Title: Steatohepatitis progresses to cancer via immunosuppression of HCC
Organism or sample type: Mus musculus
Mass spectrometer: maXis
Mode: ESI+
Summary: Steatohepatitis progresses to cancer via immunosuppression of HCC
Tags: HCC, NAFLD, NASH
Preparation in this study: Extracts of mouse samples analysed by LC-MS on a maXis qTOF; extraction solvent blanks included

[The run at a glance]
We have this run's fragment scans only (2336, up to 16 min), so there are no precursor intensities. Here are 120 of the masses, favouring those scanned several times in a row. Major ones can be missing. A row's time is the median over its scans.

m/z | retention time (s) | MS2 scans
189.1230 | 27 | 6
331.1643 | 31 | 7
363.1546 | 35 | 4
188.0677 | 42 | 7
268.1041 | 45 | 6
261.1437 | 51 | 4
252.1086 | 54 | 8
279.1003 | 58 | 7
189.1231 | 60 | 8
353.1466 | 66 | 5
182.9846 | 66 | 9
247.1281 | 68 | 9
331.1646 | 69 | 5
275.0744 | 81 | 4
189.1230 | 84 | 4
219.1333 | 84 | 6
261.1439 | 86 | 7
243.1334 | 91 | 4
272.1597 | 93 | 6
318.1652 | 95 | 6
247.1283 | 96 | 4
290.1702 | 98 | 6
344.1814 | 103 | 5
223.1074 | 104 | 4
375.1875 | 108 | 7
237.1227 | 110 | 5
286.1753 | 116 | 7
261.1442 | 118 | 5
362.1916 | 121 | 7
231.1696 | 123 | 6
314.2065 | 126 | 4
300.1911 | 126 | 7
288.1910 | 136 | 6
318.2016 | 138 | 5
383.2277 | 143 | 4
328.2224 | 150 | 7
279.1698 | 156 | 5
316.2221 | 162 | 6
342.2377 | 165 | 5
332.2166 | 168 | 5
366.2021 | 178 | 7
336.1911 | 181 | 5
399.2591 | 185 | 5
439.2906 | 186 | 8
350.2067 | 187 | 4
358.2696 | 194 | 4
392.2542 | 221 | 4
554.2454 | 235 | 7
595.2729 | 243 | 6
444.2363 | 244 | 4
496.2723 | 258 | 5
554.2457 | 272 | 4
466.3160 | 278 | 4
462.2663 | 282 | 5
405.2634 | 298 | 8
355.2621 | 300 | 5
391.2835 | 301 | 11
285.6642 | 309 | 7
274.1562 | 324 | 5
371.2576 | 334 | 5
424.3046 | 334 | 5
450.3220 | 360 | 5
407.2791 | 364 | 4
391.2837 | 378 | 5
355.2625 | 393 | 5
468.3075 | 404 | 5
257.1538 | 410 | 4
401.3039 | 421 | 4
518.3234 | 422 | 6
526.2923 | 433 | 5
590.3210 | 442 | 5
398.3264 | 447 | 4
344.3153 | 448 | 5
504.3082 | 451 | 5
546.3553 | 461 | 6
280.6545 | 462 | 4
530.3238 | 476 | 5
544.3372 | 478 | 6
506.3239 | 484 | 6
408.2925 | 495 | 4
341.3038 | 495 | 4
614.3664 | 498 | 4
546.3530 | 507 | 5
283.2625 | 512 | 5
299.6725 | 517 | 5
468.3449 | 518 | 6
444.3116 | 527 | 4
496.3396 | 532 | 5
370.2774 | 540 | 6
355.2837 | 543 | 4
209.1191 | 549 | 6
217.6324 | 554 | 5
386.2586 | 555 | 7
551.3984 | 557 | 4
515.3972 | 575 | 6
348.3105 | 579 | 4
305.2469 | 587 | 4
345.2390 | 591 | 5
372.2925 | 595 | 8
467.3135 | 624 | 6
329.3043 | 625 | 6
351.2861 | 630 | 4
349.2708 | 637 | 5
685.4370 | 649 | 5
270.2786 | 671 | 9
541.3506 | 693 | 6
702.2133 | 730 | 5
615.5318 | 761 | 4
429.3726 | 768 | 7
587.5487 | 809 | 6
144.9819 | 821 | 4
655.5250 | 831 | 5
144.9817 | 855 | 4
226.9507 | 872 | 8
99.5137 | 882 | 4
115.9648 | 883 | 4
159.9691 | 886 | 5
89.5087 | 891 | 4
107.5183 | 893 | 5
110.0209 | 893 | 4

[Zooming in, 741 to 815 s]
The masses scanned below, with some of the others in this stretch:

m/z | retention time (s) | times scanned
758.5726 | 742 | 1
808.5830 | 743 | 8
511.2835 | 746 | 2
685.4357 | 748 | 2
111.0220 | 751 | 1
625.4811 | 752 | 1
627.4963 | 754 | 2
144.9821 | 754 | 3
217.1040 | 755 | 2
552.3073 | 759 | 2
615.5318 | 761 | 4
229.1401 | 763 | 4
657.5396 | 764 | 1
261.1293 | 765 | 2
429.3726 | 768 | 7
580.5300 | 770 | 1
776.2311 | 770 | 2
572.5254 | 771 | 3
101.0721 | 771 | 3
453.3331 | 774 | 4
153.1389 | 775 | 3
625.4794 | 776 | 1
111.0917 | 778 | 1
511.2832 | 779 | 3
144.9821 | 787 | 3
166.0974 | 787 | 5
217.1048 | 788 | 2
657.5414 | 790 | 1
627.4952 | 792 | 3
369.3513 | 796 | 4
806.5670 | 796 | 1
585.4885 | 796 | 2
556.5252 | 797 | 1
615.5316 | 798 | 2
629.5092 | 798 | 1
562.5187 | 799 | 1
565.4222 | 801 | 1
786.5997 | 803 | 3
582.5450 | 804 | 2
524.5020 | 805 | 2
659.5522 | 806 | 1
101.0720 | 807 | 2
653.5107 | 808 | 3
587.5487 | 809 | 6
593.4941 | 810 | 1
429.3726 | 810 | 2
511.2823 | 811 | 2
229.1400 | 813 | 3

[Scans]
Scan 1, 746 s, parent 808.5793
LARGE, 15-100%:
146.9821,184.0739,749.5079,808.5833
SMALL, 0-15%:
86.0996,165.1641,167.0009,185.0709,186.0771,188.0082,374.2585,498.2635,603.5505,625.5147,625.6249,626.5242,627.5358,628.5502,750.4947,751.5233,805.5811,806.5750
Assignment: Precursor loses C3H9N to 749.5079. Assigned product ions: 751.5233 C41H77NaO8P+, 749.5079 C41H75NaO8P+, 626.5242 C35H74NNaO4P+, 146.9821 C2H5NaO4P+. Ion formula probably C44H84NNaO8P+. Likely class: Glycerophospholipids.

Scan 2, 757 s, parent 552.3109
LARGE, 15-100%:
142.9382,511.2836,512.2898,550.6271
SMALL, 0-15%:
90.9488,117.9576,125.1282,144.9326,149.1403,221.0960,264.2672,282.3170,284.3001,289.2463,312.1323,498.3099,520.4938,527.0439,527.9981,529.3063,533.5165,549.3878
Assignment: Small ions: 149.1403 C5H17N4O+.

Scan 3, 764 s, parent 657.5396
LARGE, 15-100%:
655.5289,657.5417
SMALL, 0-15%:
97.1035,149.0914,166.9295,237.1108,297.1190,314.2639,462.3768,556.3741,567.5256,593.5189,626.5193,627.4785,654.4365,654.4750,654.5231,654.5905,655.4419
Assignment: Ion formula probably C40H74NaO5+. This scan alone may not settle the call.

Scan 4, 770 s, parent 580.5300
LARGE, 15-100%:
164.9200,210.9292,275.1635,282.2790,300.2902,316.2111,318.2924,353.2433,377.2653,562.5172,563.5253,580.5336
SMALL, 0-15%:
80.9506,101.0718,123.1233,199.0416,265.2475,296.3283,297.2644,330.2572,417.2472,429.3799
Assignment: Fragment formulas: 562.5172 C36H68NO3+, 300.2902 C18H38NO2+, 282.2790 C18H36NO+. Ion formula probably C36H70NO4+.

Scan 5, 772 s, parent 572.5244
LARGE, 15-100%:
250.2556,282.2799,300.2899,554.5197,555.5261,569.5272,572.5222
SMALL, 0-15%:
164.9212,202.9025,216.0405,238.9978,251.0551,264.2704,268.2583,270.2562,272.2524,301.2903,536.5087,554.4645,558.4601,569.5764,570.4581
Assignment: Assigned product ions: 300.2899 C18H38NO2+, 282.2799 C18H36NO+. Composition C34H70NO5+; not identified further.

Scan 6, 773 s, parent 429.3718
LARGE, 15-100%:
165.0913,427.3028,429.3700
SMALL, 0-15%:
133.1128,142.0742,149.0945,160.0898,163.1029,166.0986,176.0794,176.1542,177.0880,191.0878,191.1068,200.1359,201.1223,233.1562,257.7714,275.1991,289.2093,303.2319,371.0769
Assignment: Unknown.

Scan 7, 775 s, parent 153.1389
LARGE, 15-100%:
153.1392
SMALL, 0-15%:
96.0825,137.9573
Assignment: Ion formula probably C9H17N2+. This scan alone may not settle the call.

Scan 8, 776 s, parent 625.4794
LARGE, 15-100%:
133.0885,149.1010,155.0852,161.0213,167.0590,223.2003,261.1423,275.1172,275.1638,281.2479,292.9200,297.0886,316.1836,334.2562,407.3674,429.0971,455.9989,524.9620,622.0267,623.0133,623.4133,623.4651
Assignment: Ion formula probably C38H66NaO5+. Another ion of the same compound would help confirm this.

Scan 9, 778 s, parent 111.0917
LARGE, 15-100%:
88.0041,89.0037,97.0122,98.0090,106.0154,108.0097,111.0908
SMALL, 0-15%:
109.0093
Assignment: Ion formula probably C6H11N2+. This scan alone may not settle the call. Some main peaks are unassigned, so the spectrum may be mixed.

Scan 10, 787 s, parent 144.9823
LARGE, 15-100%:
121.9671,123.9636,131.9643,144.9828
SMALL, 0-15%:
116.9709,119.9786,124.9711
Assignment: Likely inorganic or metal-containing ion.

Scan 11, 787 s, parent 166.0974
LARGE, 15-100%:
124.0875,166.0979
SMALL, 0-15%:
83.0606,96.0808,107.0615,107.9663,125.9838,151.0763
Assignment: Precursor loses C2H2O to 124.0875. Fragment formulas: 124.0875 C6H10N3+, 83.0606 C4H7N2+. C8H12N3O+; most likely C8H11N3O as [M+H]+. No structure assigned.
Chance of each structure for C8H11N3O [M+H]+:
- CC(=O)Nc1cc(C)cc(N)n1 (in silico) 0.06
- CC(=O)Nc1ccc(C)c(N)n1 (in silico) 0.03
- CC(=O)Nc1nc(N)ccc1C (in silico) 0.03
- none of these 0.88

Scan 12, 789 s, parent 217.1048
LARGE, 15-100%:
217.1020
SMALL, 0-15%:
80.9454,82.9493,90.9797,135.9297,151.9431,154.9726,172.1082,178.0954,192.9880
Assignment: Likely inorganic or metal-containing ion. This scan alone may not settle the call.

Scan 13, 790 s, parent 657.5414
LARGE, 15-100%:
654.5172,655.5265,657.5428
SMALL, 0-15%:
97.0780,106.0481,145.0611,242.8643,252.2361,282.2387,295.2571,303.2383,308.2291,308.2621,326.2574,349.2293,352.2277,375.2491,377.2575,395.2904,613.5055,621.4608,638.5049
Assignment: Ion formula probably C40H74NaO5+. This scan alone may not settle the call.

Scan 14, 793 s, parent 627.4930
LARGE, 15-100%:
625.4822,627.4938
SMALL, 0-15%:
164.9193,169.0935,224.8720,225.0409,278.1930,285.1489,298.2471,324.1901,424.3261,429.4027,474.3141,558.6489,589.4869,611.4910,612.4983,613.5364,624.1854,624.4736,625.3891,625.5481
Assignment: Ion formula probably C38H68NaO5+. This scan alone may not settle the call.

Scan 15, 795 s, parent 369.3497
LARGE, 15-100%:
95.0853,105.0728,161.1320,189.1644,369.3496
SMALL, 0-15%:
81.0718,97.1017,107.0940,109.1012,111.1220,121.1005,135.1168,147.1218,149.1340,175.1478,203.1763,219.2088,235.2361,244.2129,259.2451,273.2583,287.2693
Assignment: Composition C27H45+; not identified further. This scan alone may not settle the call.

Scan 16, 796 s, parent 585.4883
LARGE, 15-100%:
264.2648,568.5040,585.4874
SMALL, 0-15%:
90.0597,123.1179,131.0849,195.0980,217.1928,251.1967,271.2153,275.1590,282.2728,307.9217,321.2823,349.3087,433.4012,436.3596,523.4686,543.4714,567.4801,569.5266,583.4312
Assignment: Precursor loses H2O to 567.4801. Composition C38H65O4+; not identified further. This scan alone may not settle the call.

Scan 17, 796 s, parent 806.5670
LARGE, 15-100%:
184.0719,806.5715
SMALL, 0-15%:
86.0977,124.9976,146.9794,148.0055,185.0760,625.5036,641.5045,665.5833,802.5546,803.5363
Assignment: Composition C46H81NO8P+; not identified further.

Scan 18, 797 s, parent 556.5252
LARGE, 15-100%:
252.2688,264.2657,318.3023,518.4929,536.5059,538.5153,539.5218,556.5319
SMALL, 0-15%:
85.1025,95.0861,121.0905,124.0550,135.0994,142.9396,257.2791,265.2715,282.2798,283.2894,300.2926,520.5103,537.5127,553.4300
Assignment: Precursor loses H2O to 538.5153. Small ions: 95.0861 C7H11+.

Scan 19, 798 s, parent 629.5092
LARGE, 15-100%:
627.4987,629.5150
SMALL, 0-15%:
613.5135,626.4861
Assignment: Composition C38H70NaO5+; not identified further. Another ion of the same compound would help confirm this.

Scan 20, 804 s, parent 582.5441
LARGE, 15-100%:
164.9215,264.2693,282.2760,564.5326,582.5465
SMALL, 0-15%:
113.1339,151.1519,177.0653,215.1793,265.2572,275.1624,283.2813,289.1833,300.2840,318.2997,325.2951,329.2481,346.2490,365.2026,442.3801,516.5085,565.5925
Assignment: Fragment formulas: 564.5326 C36H70NO3+, 318.2997 C18H40NO3+, 264.2693 C18H34N+, 215.1793 C16H23+. Probably Cer 36:1;O3, C36H71NO4, as [M+H]+.

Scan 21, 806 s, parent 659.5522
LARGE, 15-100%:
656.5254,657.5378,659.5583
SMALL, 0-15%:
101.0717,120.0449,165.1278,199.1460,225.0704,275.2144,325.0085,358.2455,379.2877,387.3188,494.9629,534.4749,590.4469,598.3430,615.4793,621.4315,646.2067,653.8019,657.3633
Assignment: Likely inorganic or metal-containing ion. This scan alone may not settle the call.

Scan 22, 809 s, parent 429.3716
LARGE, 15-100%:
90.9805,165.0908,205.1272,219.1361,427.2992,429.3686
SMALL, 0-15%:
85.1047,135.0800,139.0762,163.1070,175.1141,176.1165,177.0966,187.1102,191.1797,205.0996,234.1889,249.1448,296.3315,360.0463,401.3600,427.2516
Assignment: Small ions: 163.1070 C6H15N2O3+, 139.0762 C8H11O2+.

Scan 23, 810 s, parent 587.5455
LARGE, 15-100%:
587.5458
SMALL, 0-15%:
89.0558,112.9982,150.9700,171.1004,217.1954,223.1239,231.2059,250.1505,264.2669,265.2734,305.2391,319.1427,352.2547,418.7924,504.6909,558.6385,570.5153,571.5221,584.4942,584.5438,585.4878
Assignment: Ion formula probably C36H72N2NaO2+. Another ion of the same compound would help confirm this.

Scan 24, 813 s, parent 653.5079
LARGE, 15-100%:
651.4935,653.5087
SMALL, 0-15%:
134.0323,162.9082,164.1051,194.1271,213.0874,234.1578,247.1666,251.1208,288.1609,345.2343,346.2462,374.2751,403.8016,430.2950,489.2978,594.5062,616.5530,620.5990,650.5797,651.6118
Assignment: Ion formula probably C40H70NaO5+. Another ion of the same compound would help confirm this.

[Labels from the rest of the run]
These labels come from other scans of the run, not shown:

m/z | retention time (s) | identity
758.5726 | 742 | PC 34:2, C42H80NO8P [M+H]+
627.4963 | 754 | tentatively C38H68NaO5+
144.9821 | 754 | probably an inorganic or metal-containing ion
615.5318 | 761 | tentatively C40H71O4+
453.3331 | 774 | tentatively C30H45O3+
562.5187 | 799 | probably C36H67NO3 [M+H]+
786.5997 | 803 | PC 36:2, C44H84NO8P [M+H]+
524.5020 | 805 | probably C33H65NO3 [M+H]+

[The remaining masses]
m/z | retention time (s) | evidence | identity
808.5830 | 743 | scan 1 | tentatively C44H84NNaO8P+
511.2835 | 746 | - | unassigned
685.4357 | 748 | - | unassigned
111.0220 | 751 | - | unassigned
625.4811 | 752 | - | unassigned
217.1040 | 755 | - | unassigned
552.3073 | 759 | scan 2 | unassigned
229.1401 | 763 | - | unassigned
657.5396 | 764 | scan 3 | tentatively C40H74NaO5+
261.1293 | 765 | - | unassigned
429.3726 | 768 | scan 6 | unassigned
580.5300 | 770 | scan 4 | tentatively C36H70NO4+
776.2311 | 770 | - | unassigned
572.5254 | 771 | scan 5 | probably C34H70NO5+
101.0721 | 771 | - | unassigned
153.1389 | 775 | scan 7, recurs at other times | tentatively C9H17N2+ (perhaps background, or a peak's tail)
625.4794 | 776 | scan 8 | tentatively C38H66NaO5+
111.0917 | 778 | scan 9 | tentatively C6H11N2+ (the spectrum may be mixed)
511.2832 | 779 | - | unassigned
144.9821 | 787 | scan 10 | probably an inorganic or metal-containing ion
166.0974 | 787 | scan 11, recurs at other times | probably C8H11N3O [M+H]+ (perhaps background, or a peak's tail)
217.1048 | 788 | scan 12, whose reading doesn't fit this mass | unassigned
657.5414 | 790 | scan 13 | tentatively C40H74NaO5+
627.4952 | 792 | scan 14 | tentatively C38H68NaO5+
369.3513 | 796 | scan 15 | probably C27H45+
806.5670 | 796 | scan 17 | probably C46H81NO8P+
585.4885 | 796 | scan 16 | probably C38H65O4+
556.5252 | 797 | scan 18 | unassigned
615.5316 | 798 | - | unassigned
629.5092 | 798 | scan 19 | probably C38H70NaO5+
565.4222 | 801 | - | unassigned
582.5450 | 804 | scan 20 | likely Cer 36:1;O3, C36H71NO4 [M+H]+
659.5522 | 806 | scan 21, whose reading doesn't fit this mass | unassigned
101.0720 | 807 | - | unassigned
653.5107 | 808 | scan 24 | tentatively C40H70NaO5+
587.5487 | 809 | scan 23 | tentatively C36H72N2NaO2+
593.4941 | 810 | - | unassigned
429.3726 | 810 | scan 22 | unassigned
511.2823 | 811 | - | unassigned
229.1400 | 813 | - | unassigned